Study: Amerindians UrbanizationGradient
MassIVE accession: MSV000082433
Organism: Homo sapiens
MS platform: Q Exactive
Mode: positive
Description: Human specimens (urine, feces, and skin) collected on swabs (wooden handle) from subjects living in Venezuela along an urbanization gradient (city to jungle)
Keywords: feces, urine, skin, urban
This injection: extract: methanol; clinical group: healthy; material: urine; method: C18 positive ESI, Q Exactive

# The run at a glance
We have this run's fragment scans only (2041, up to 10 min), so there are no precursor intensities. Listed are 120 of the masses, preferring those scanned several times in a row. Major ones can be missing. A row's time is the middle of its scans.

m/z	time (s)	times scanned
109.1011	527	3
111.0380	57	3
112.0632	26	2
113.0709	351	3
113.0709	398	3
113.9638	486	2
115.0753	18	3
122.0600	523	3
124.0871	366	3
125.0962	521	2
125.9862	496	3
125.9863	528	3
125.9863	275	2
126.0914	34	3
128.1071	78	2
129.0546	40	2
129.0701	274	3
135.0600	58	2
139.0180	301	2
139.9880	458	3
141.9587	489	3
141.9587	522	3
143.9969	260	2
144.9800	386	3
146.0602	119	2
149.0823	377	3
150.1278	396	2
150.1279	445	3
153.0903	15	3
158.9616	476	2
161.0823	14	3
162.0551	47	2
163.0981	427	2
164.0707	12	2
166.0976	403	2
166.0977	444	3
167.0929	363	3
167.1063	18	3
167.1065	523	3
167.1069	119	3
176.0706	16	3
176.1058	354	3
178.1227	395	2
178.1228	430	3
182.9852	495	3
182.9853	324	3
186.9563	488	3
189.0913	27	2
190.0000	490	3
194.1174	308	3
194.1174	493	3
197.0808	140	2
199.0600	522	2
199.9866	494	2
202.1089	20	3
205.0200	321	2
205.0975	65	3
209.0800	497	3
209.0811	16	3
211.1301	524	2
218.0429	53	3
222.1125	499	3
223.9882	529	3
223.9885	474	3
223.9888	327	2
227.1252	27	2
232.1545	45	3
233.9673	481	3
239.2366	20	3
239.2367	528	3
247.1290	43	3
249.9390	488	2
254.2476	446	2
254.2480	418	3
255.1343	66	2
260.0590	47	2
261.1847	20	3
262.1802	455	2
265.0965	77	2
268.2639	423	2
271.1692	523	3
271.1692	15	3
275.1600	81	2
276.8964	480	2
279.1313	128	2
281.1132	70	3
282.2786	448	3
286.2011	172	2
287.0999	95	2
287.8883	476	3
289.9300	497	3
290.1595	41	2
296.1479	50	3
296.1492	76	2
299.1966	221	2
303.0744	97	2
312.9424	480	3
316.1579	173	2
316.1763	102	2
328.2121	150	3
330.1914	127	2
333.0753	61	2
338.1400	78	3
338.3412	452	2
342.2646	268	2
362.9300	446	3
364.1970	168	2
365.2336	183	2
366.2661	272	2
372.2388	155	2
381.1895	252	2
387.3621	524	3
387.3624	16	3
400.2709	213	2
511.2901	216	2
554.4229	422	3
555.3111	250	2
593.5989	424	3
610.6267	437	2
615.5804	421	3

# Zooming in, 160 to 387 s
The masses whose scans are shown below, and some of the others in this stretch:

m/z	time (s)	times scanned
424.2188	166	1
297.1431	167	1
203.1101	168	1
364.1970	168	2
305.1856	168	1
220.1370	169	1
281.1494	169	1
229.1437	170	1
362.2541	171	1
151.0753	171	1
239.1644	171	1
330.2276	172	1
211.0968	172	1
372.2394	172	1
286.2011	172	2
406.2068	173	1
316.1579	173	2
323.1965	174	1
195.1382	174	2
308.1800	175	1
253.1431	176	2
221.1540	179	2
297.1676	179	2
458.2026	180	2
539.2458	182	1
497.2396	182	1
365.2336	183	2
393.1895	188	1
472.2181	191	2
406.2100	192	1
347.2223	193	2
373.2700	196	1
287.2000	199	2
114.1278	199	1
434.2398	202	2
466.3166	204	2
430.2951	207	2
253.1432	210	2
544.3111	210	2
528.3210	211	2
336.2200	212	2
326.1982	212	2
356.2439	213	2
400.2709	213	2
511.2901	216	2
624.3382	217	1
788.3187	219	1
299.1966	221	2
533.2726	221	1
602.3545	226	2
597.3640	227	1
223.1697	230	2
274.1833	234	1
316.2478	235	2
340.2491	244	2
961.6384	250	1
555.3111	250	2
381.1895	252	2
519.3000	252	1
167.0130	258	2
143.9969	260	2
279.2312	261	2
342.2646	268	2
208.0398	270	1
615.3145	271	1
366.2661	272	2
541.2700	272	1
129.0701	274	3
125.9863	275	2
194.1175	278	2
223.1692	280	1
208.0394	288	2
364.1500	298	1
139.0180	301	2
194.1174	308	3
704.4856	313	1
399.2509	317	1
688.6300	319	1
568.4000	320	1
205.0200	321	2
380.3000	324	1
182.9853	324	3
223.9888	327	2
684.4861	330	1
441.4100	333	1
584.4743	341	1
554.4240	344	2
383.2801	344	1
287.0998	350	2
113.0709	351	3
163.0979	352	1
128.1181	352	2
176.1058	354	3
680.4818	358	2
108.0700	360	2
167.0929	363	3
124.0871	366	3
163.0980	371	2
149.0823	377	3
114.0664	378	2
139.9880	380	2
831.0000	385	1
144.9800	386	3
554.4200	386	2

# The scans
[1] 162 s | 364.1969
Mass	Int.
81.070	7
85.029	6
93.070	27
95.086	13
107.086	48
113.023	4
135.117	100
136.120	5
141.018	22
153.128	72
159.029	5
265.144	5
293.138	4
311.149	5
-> Level 3: related to the [M+NH4]+ ion of 2-(hydroxymethyl)-6-(6-hydroxy-6-methyl-3-propan-2-ylcyclohex-3-en-1-yl)oxyoxane-3,4,5-triol, CC(C)C1=CCC(C)(O)C(OC2OC(CO)C(O)C(O)C2O)C1, with +O -H2 (+13.9793 Da). 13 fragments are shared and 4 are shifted. So [M+NH4]+ of C16H26O8. Suggests CH2 oxidized to a carbonyl. Treat the relationship as a lead only.
Assigned peaks:
  m/z 81.070 C6H9+
  m/z 85.029 C4H5O2+
  m/z 93.070 C7H9+
  m/z 95.086 C7H11+
  m/z 107.086 C8H11+
  m/z 135.117 C10H15+
  m/z 141.018 C6H5O4+
  m/z 153.128 C10H17O+
  m/z 159.029 C6H7O5+

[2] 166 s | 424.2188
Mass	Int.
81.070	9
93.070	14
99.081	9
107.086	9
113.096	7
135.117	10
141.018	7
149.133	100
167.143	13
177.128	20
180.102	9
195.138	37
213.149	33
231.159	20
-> C18H34NO10+; most likely C18H30O10 as [M+NH4]+. No structure assigned. (p = 1.00).
Assigned peaks:
  m/z 81.070 C6H9+
  m/z 93.070 C7H9+
  m/z 99.081 C6H11O+
  m/z 107.086 C8H11+
  m/z 113.096 C7H13O+
  m/z 135.117 C10H15+
  m/z 141.018 C6H5O4+
  m/z 149.133 C11H17+
  m/z 167.143 C11H19O+
  m/z 177.128 C12H17O+
  m/z 180.102 C10H14NO2+
  m/z 195.138 C12H19O2+
  m/z 213.149 C12H21O3+
  m/z 231.159 C12H23O4+

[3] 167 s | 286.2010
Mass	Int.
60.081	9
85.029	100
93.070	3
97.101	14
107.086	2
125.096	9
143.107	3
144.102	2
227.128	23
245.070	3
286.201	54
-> Composition C15H28NO4+; not identified further. (p = 1.00). Likely class: Fatty Acyls.
Assigned peaks:
  m/z 60.081 C3H10N+
  m/z 85.029 C4H5O2+
  m/z 97.101 C7H13+
  m/z 125.096 C8H13O+
  m/z 227.128 C12H19O4+ loss of C3H9N
  m/z 286.201 precursor

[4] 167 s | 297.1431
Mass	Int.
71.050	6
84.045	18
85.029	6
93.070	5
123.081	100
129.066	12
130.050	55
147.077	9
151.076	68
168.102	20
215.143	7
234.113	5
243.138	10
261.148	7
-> Level 3: related to the [M+H]+ ion of a known compound, CC=CC=CC(=O)NC(CCC(N)=O)C(=O)O, with +C3H4O (+56.0262 Da). 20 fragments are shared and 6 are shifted. So [M+H]+ of C14H20N2O5. Treat the relationship as a lead only.
Assigned peaks:
  m/z 71.050 C4H7O+
  m/z 84.045 C4H6NO+
  m/z 85.029 C4H5O2+
  m/z 123.081 C8H11O+
  m/z 129.066 C5H9N2O2+
  m/z 130.050 C5H8NO3+
  m/z 147.077 C5H11N2O3+
  m/z 151.076 C9H11O2+
  m/z 168.102 C9H14NO2+

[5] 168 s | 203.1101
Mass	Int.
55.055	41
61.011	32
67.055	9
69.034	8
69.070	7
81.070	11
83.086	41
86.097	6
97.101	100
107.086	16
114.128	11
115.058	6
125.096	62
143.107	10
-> Composition C10H19O2S+; not identified further. (p = 0.98).
Assigned peaks:
  m/z 55.055 C4H7+
  m/z 61.011 C2H5S+
  m/z 67.055 C5H7+
  m/z 69.034 C4H5O+
  m/z 69.070 C5H9+
  m/z 81.070 C6H9+
  m/z 83.086 C6H11+
  m/z 97.101 C7H13+
  m/z 107.086 C8H11+
  m/z 115.058 C6H11S+ loss of C4H8O2
  m/z 125.096 C8H13O+ loss of C2H6OS
  m/z 143.107 C8H15O2+ loss of C2H4S

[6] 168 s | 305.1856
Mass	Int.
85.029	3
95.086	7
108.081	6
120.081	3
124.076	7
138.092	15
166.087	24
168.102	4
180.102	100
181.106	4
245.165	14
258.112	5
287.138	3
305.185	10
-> Composition C17H25N2O3+; not identified further. (p = 0.98).
Assigned peaks:
  m/z 95.086 C7H11+
  m/z 108.081 C7H10N+
  m/z 124.076 C7H10NO+
  m/z 138.092 C8H12NO+
  m/z 166.087 C9H12NO2+
  m/z 168.102 C9H14NO2+
  m/z 180.102 C10H14NO2+
  m/z 245.165 C15H21N2O+ loss of C2H4O2
  m/z 305.185 precursor

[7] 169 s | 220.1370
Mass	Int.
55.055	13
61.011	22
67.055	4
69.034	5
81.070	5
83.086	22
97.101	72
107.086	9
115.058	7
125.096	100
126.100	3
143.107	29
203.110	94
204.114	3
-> Composition C10H22NO2S+; not identified further. (p = 0.96). Likely class: Lactones.
Assigned peaks:
  m/z 55.055 C4H7+
  m/z 61.011 C2H5S+
  m/z 67.055 C5H7+
  m/z 69.034 C4H5O+
  m/z 81.070 C6H9+
  m/z 83.086 C6H11+
  m/z 97.101 C7H13+
  m/z 107.086 C8H11+
  m/z 115.058 C6H11S+
  m/z 125.096 C8H13O+
  m/z 143.107 C8H15O2+ loss of C2H7NS
  m/z 203.110 C10H19O2S+ loss of NH3

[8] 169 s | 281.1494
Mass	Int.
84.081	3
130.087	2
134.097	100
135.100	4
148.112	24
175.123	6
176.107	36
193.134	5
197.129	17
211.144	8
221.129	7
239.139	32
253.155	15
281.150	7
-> C14H21N2O4+; most likely C14H20N2O4 as [M+H]+. No structure assigned. (p = 0.72). Likely class: Carboxylic acids and derivatives.
Possible structures for C14H20N2O4 [M+H]+ (probability):
  CC(=O)NC(CCCCn1c(C)ccc1C=O)C(=O)O (in silico), p=0.14
  CC(=O)NC1C=CC(CCC(NC(C)=O)C(=O)O)C=C1, p=0.09
  CC(=O)NC(CCCCn1cccc1C(C)=O)C(=O)O (in silico), p=0.04
  none of these, p=0.73
Assigned peaks:
  m/z 134.097 C9H12N+
  m/z 148.112 C10H14N+
  m/z 175.123 C11H15N2+
  m/z 176.107 C11H14NO+
  m/z 193.134 C11H17N2O+ loss of C3H4O3
  m/z 197.129 C10H17N2O2+ loss of C4H4O2
  m/z 211.144 C11H19N2O2+ loss of C3H2O2
  m/z 221.129 C12H17N2O2+ loss of C2H4O2
  m/z 239.139 C12H19N2O3+ loss of C2H2O
  m/z 253.155 C13H21N2O3+ loss of CO
  m/z 281.150 precursor

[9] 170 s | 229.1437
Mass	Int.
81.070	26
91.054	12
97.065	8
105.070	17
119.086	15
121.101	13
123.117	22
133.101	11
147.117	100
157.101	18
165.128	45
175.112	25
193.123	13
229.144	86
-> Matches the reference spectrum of FA 12:2;O2: C12H20O4, ion [M+H]+. Class: fatty acid.
Assigned peaks:
  m/z 81.070 C6H9+
  m/z 91.054 C7H7+
  m/z 97.065 C6H9O+
  m/z 105.070 C8H9+
  m/z 119.086 C9H11+
  m/z 121.101 C9H13+
  m/z 123.117 C9H15+
  m/z 133.101 C10H13+
  m/z 147.117 C11H15+
  m/z 157.101 C12H13+
  m/z 165.128 C11H17O+ loss of CH2O2 + H2O
  m/z 175.112 C12H15O+ loss of 3 H2O
  m/z 193.123 C12H17O2+ loss of 2 H2O
  m/z 229.144 precursor

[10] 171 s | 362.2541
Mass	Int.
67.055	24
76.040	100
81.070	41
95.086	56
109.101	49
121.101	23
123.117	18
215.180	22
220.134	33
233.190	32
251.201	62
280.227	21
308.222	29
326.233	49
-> C18H36NO6+; most likely C18H35NO6 as [M+H]+. No structure assigned. (p = 0.99). Likely class: Carboxylic acids and derivatives.
Possible structures for C18H35NO6 [M+H]+ (probability):
  O=C(O)CNC(=O)CCCCCCCC(O)C(O)CCCCCCO (in silico), p=0.16
  none of these, p=0.84
Assigned peaks:
  m/z 67.055 C5H7+
  m/z 76.040 C2H6NO2+
  m/z 81.070 C6H9+
  m/z 95.086 C7H11+
  m/z 109.101 C8H13+
  m/z 121.101 C9H13+
  m/z 123.117 C9H15+
  m/z 215.180 C16H23+
  m/z 233.190 C16H25O+
  m/z 251.201 C16H27O2+
  m/z 280.227 C17H30NO2+
  m/z 308.222 C18H30NO3+ loss of 3 H2O
  m/z 326.233 C18H32NO4+ loss of 2 H2O

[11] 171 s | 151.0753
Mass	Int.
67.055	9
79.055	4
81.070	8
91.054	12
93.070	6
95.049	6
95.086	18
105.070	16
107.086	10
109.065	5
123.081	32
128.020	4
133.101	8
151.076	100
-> Composition C9H11O2+; not identified further. (p = 1.00).
Assigned peaks:
  m/z 67.055 C5H7+ loss of C4H4O2
  m/z 79.055 C6H7+ loss of C3H4O2
  m/z 81.070 C6H9+ loss of C3H2O2
  m/z 91.054 C7H7+ loss of C2H4O2
  m/z 93.070 C7H9+ loss of C2H2O2
  m/z 95.049 C6H7O+ loss of C3H4O
  m/z 95.086 C7H11+ loss of C2O2
  m/z 105.070 C8H9+ loss of CH2O2
  m/z 107.086 C8H11+ loss of CO2
  m/z 109.065 C7H9O+ loss of C2H2O
  m/z 123.081 C8H11O+ loss of CO
  m/z 151.076 precursor

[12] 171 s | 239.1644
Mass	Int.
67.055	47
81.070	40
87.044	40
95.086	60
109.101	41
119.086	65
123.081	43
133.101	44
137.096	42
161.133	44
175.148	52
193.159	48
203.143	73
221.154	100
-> Composition C14H23O3+; not identified further. (p = 1.00).
Assigned peaks:
  m/z 67.055 C5H7+
  m/z 81.070 C6H9+
  m/z 87.044 C4H7O2+
  m/z 95.086 C7H11+
  m/z 109.101 C8H13+
  m/z 119.086 C9H11+
  m/z 123.081 C8H11O+
  m/z 133.101 C10H13+
  m/z 137.096 C9H13O+
  m/z 161.133 C12H17+ loss of C2H6O3
  m/z 175.148 C13H19+ loss of CH2O2 + H2O
  m/z 193.159 C13H21O+ loss of CH2O2
  m/z 203.143 C14H19O+ loss of 2 H2O
  m/z 221.154 C14H21O2+ loss of H2O

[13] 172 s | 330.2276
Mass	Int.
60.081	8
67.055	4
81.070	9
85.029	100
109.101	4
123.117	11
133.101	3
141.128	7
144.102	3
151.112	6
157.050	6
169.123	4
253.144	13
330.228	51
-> acylcarnitine; CAR 10:1;O; C17H31NO5; [M+H]+.
Assigned peaks:
  m/z 60.081 C3H10N+
  m/z 67.055 C5H7+
  m/z 81.070 C6H9+
  m/z 85.029 C4H5O2+
  m/z 109.101 C8H13+
  m/z 123.117 C9H15+
  m/z 141.128 C9H17O+
  m/z 151.112 C10H15O+
  m/z 157.050 C7H9O4+
  m/z 169.123 C10H17O2+
  m/z 253.144 C14H21O4+
  m/z 330.228 precursor

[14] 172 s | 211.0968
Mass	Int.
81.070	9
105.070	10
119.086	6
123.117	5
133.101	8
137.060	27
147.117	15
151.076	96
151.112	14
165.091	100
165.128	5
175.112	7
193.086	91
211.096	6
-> Composition C11H15O4+; not identified further. (p = 1.00).
Assigned peaks:
  m/z 81.070 C6H9+
  m/z 105.070 C8H9+
  m/z 119.086 C9H11+ loss of C2H4O4
  m/z 123.117 C9H15+ loss of C2O4
  m/z 133.101 C10H13+ loss of CH2O4
  m/z 137.060 C8H9O2+ loss of C3H6O2
  m/z 151.076 C9H11O2+ loss of C2H4O2
  m/z 165.091 C10H13O2+ loss of CH2O2
  m/z 193.086 C11H13O3+ loss of H2O
  m/z 211.096 precursor

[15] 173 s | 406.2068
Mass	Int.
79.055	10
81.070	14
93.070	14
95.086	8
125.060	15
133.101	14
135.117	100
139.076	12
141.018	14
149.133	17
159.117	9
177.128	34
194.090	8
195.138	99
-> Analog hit: 2-[2-[(Z)-pent-2-enyl]-3-[3,4,5-trihydroxy-6-(hydroxymethyl)oxan-2-yl]oxycyclopentyl]acetic acid | CCC=CCC1C(CC(=O)O)CCC1OC1OC(CO)C(O)C(O)C1O | [M+NH4]+ | delta +13.9793 | +O -H2. 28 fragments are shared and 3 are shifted. That gives C18H28O9 ([M+NH4]+). Likely change: CH2 oxidized to a carbonyl. The formula is firmer than the structure.
Assigned peaks:
  m/z 79.055 C6H7+
  m/z 81.070 C6H9+
  m/z 93.070 C7H9+
  m/z 95.086 C7H11+
  m/z 125.060 C7H9O2+
  m/z 133.101 C10H13+
  m/z 135.117 C10H15+
  m/z 139.076 C8H11O2+
  m/z 141.018 C6H5O4+
  m/z 149.133 C11H17+
  m/z 159.117 C12H15+
  m/z 177.128 C12H17O+
  m/z 195.138 C12H19O2+

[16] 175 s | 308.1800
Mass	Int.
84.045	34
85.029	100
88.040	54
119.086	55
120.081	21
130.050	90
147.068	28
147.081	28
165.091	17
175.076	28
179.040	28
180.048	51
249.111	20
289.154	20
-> Low-mass fragments fit 130.050 C5H8NO3+, 120.081 C8H10N+, 119.086 C9H11+, 88.040 C3H6NO2+, 85.029 C4H5O2+, 84.045 C4H6NO+. Often a marker: 120.081 (phenylalanine immonium), 84.045 (glutamate or glutamine fragment); isomers are possible.

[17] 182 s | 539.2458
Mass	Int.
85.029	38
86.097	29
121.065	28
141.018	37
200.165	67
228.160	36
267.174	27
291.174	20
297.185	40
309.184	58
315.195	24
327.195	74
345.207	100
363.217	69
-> Formula candidates: C22H39N2O13+ 0.51. If right, neutral C22H38N2O13, [M+H]+. If C22H39N2O13+: fragments: 363.217 C21H31O5+, 345.207 C21H29O4+, 327.195 C21H27O3+, 315.195 C20H27O3+, 309.184 C21H25O2+, 297.185 C20H25O2+, 291.174 C21H23O+, 267.174 C19H23O+, 228.160 C12H22NO3+, 200.165 C11H22NO2+, 141.018 C6H5O4+, 121.065 C8H9O+, 86.097 C5H12N+, 85.029 C4H5O2+.

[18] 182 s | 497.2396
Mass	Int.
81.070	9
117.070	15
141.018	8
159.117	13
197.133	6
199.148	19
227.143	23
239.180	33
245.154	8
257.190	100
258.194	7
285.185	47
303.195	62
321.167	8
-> C25H37O10+; most likely C25H36O10 as [M+H]+. No structure assigned. (p = 0.87).
Assigned peaks:
  m/z 81.070 C6H9+
  m/z 117.070 C9H9+
  m/z 141.018 C6H5O4+
  m/z 159.117 C12H15+
  m/z 197.133 C15H17+
  m/z 199.148 C15H19+
  m/z 227.143 C16H19O+
  m/z 239.180 C18H23+
  m/z 245.154 C16H21O2+
  m/z 257.190 C18H25O+
  m/z 285.185 C19H25O2+
  m/z 303.195 C19H27O3+

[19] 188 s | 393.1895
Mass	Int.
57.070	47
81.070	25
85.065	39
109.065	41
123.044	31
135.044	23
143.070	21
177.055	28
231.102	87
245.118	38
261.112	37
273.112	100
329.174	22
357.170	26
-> Precursor loses 2 H2O to 357.170, CH2O2 + H2O to 329.174. Low-mass fragments fit 81.070 C6H9+, 57.070 C4H9+. Formula candidates: C21H29O7+ 0.21.

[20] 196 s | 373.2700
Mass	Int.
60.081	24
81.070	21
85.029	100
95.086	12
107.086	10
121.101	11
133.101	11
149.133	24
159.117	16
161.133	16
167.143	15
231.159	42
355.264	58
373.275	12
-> C19H37N2O5+; most likely C19H36N2O5 as [M+H]+. No structure assigned. (p = 0.75).
Possible structures for C19H36N2O5 [M+H]+ (probability):
  C[N+](C)(C)CC(CC(=O)[O-])OC(=O)CCCCCCCCCCC(N)=O (in silico), p=0.12
  none of these, p=0.88
Assigned peaks:
  m/z 60.081 C3H10N+
  m/z 81.070 C6H9+
  m/z 85.029 C4H5O2+
  m/z 95.086 C7H11+
  m/z 107.086 C8H11+
  m/z 121.101 C9H13+
  m/z 133.101 C10H13+
  m/z 149.133 C11H17+
  m/z 159.117 C12H15+
  m/z 161.133 C12H17+
  m/z 167.143 C11H19O+
  m/z 231.159 C12H23O4+
  m/z 373.275 precursor

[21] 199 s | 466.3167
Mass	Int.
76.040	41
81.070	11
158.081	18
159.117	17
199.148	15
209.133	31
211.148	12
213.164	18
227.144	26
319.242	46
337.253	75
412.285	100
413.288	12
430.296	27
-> C26H43NO6, seen as [M+H]+. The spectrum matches glycocholic acid, OC1CCC2(C)C(C1)CC(O)C1C2CC(O)C2(C)C(C(C)CCC(O)=NCC(=O)O)CCC12 (MSI level 2). Compound class: Lipids and lipid-like molecules / Steroids and steroid derivatives.
Assigned peaks:
  m/z 76.040 C2H6NO2+
  m/z 81.070 C6H9+
  m/z 158.081 C7H12NO3+ (*C(C)CCC(O)=NCC(=O)O)
  m/z 159.117 C12H15+
  m/z 199.148 C15H19+
  m/z 209.133 C16H17+
  m/z 211.148 C16H19+
  m/z 213.164 C16H21+
  m/z 227.144 C16H19O+
  m/z 319.242 C24H31+
  m/z 337.253 C24H33O+
  m/z 412.285 C26H38NO3+ loss of 3 H2O
  m/z 430.296 C26H40NO4+ loss of 2 H2O

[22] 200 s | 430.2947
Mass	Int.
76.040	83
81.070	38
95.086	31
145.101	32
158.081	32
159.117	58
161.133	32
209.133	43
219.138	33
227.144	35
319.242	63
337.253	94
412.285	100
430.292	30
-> Elutes with scan 21, and the two masses fit one molecule, C26H43NO6, as [M+H]+ there and [M+H-2H2O]+ here. That would make the ion C26H40NO4+.
Assigned peaks:
  m/z 76.040 C2H6NO2+
  m/z 81.070 C6H9+
  m/z 95.086 C7H11+
  m/z 145.101 C11H13+
  m/z 158.081 C7H12NO3+
  m/z 159.117 C12H15+
  m/z 161.133 C12H17+
  m/z 209.133 C16H17+
  m/z 219.138 C14H19O2+
  m/z 227.144 C16H19O+
  m/z 319.242 C24H31+
  m/z 337.253 C24H33O+ loss of C2H7NO3
  m/z 412.285 C26H38NO3+ loss of H2O
  m/z 430.292 precursor

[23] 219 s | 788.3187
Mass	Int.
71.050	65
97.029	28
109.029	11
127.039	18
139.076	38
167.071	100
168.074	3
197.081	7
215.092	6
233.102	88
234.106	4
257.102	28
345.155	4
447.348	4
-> Tentative composition C32H54NO21+. (p = 0.51).
Assigned peaks:
  m/z 71.050 C4H7O+
  m/z 97.029 C5H5O2+
  m/z 109.029 C6H5O2+
  m/z 127.039 C6H7O3+
  m/z 139.076 C8H11O2+
  m/z 167.071 C9H11O3+
  m/z 197.081 C10H13O4+
  m/z 215.092 C10H15O5+
  m/z 233.102 C10H17O6+
  m/z 257.102 C12H17O6+
  m/z 345.155 C16H25O8+

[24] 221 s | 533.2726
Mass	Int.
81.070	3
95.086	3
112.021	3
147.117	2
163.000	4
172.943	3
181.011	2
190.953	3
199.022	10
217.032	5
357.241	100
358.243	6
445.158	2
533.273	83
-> C27H42NaO9+; most likely C27H42O9 as [M+Na]+. No structure assigned. (p = 0.86). Likely class: Steroids and steroid derivatives.
Possible structures for C27H42O9 [M+Na]+ (probability):
  17alpha-hydroxypregnanolone glucuronide, CC(=O)C1(O)CCC2C3CCC4CC(OC5OC(C(=O)O)C(O)C(O)C5O)CCC4(C)C3CCC21C, p=0.08
  CC12CCC(O)CC1CCC1C2CCC2(C)C(C(=O)COC3OC(C(=O)O)C(O)C(O)C3O)CCC12, p=0.06
  none of these, p=0.86
Assigned peaks:
  m/z 163.000 C6H4NaO4+
  m/z 199.022 C6H8NaO6+
  m/z 217.032 C6H10NaO7+
  m/z 357.241 C21H34NaO3+
  m/z 533.273 precursor

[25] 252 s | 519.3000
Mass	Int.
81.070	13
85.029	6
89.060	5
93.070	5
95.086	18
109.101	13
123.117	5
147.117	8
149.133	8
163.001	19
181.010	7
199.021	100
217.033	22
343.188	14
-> Low-mass fragments fit 149.133 C11H17+, 147.117 C11H15+, 123.117 C9H15+, 109.101 C8H13+, 95.086 C7H11+, 93.070 C7H9+, 89.060 C4H9O2+, 85.029 C4H5O2+, 81.070 C6H9+.

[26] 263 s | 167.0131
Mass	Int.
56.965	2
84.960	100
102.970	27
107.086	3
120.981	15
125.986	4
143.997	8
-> Likely inorganic or metal-containing ion. (p = 0.80)

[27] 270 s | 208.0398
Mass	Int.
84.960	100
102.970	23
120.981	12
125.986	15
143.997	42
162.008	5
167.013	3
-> Likely calcium adduct ion: CaC7H10N3O2+. (p = 0.80)

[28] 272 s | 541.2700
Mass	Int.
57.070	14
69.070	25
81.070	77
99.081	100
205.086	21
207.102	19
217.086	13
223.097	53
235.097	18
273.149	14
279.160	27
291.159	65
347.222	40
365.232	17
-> Low-mass fragments fit 81.070 C6H9+, 69.070 C5H9+, 57.070 C4H9+. Formula candidates: C31H42O6P+ 0.10.

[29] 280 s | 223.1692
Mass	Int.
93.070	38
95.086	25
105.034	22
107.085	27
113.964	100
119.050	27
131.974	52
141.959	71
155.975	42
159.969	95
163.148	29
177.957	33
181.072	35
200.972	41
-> Tentative composition C14H23O2+. Some main peaks are unassigned, so the spectrum may be mixed.

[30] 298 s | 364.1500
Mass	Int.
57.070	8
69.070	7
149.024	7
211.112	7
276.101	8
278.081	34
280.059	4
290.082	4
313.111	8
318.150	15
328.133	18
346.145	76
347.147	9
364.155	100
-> Low-mass fragments fit 69.070 C5H9+, 57.070 C4H9+.

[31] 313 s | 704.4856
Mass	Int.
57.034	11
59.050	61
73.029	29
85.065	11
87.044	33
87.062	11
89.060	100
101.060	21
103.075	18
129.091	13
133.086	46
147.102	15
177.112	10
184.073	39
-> Low-mass fragments fit 89.060 C4H9O2+, 87.044 C4H7O2+, 85.065 C5H9O+, 73.029 C3H5O2+, 59.050 C3H7O+, 57.034 C3H5O+. Often a marker: 89.060 (polyethylene glycol unit); isomers are possible. Formula candidates: C37H71NO9P+ 0.40.

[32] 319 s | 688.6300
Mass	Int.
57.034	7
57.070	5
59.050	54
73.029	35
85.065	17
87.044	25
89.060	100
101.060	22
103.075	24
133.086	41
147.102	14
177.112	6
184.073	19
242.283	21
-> Low-mass fragments fit 89.060 C4H9O2+, 87.044 C4H7O2+, 73.029 C3H5O2+, 59.050 C3H7O+, 57.070 C4H9+, 57.034 C3H5O+. Often a marker: 89.060 (polyethylene glycol unit); isomers are possible.

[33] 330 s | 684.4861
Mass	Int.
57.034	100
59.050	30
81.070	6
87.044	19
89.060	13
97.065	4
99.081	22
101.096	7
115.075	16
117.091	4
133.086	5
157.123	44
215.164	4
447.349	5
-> Tentative composition C34H70NO12+. (p = 0.79).
Assigned peaks:
  m/z 57.034 C3H5O+
  m/z 59.050 C3H7O+
  m/z 81.070 C6H9+
  m/z 87.044 C4H7O2+
  m/z 89.060 C4H9O2+
  m/z 99.081 C6H11O+
  m/z 101.096 C6H13O+
  m/z 115.075 C6H11O2+
  m/z 117.091 C6H13O2+
  m/z 133.086 C6H13O3+
  m/z 157.123 C9H17O2+

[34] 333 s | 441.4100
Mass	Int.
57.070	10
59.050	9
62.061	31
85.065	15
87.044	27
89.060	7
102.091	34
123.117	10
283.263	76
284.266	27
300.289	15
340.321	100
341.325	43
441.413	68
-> Low-mass fragments fit 123.117 C9H15+, 89.060 C4H9O2+, 87.044 C4H7O2+, 62.061 C2H8NO+, 59.050 C3H7O+, 57.070 C4H9+.

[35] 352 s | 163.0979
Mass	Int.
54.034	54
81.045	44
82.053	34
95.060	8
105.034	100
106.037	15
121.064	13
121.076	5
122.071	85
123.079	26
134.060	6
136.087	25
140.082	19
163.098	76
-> Composition C8H11N4+; not identified further. (p = 0.97).
Assigned peaks:
  m/z 54.034 C3H4N+
  m/z 81.045 C4H5N2+ loss of C4H6N2
  m/z 95.060 C5H7N2+ loss of C3H4N2
  m/z 121.064 C6H7N3+•
  m/z 121.076 C7H9N2+ loss of CH2N2
  m/z 122.071 C6H8N3+ loss of C2H3N
  m/z 123.079 C6H9N3+•
  m/z 136.087 C7H10N3+ loss of HCN
  m/z 163.098 precursor

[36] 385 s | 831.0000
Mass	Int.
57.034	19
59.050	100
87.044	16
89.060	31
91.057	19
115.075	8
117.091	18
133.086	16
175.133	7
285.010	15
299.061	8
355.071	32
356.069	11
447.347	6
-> Low-mass fragments fit 89.060 C4H9O2+, 87.044 C4H7O2+, 59.050 C3H7O+, 57.034 C3H5O+. Often a marker: 89.060 (polyethylene glycol unit); isomers are possible.

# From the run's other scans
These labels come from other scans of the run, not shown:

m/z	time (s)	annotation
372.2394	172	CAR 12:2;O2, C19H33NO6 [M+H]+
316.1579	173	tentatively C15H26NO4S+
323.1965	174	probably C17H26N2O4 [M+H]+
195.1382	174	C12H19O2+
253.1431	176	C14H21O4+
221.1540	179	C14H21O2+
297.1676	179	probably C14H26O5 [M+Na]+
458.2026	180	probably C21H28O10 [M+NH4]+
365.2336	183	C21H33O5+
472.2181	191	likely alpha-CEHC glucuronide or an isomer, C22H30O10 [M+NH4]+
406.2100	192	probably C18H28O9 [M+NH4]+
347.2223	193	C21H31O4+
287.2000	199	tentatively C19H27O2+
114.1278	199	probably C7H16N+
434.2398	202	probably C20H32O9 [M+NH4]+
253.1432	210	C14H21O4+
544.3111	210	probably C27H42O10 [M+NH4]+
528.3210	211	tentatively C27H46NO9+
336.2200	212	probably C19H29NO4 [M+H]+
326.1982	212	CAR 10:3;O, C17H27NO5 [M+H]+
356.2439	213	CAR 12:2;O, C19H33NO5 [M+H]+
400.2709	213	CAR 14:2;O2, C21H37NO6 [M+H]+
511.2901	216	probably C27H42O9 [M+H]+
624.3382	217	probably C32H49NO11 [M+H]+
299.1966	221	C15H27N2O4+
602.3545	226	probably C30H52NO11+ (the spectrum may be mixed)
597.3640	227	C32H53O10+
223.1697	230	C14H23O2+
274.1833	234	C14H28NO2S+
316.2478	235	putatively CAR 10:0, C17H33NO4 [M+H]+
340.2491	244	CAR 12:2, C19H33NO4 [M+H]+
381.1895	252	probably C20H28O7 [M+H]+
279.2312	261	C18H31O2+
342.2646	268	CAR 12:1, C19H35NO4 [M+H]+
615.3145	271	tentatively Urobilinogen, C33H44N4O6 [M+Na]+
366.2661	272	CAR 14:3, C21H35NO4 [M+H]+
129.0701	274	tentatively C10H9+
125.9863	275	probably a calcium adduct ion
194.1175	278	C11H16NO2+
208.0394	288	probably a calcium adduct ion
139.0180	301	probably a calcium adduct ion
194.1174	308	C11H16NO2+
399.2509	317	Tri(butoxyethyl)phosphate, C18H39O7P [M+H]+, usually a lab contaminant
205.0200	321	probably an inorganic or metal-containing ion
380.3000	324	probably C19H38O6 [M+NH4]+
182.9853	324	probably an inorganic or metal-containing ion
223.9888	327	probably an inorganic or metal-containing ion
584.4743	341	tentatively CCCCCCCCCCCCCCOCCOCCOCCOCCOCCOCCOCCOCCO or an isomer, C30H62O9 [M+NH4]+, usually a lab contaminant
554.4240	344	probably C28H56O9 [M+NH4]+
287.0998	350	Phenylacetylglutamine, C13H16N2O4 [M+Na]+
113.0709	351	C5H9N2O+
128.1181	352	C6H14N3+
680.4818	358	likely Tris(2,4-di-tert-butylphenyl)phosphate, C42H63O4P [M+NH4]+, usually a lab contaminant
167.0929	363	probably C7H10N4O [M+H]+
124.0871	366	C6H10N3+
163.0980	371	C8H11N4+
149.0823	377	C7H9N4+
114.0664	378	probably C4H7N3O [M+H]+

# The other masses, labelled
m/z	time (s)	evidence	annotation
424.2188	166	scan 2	probably C18H30O10 [M+NH4]+
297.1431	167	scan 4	probably C14H20N2O5 [M+H]+
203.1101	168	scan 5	C10H19O2S+
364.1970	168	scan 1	probably C16H26O8 [M+NH4]+
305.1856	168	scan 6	C17H25N2O3+
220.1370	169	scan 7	C10H22NO2S+
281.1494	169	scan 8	probably C14H20N2O4 [M+H]+
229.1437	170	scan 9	putatively FA 12:2;O2, C12H20O4 [M+H]+
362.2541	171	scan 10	probably C18H35NO6 [M+H]+
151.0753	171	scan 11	C9H11O2+
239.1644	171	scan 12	C14H23O3+
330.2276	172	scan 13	CAR 10:1;O, C17H31NO5 [M+H]+
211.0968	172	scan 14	C11H15O4+
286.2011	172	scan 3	C15H28NO4+
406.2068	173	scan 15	probably C18H28O9 [M+NH4]+
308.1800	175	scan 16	not assigned
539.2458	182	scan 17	not assigned
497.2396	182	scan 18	probably C25H36O10 [M+H]+
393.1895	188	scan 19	not assigned
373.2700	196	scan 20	probably C19H36N2O5 [M+H]+
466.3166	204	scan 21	putatively glycocholic acid, C26H43NO6 [M+H]+
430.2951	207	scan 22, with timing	probably [M+H-2H2O]+ of the molecule that gives 466.3166 (putatively glycocholic acid)
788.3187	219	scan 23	tentatively C32H54NO21+
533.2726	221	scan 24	probably C27H42O9 [M+Na]+
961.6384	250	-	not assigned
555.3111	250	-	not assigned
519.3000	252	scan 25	not assigned
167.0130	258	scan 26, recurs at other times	probably an inorganic or metal-containing ion (perhaps background, or a peak's tail)
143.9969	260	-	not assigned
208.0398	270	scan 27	probably a calcium adduct ion
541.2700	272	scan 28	not assigned
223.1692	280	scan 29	tentatively C14H23O2+ (the spectrum may be mixed)
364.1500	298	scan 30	not assigned
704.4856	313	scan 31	not assigned
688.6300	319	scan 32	not assigned
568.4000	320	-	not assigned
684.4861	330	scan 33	tentatively C34H70NO12+
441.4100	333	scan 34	not assigned
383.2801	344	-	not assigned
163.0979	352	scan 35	C8H11N4+
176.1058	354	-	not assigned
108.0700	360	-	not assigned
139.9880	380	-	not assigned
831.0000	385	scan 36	not assigned
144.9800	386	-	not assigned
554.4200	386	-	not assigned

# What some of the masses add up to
- At 204 s, 2 masses probably come from one molecule, putatively glycocholic acid (C26H43NO6): 466.3166 [M+H]+ and 430.2951 [M+H-2H2O]+.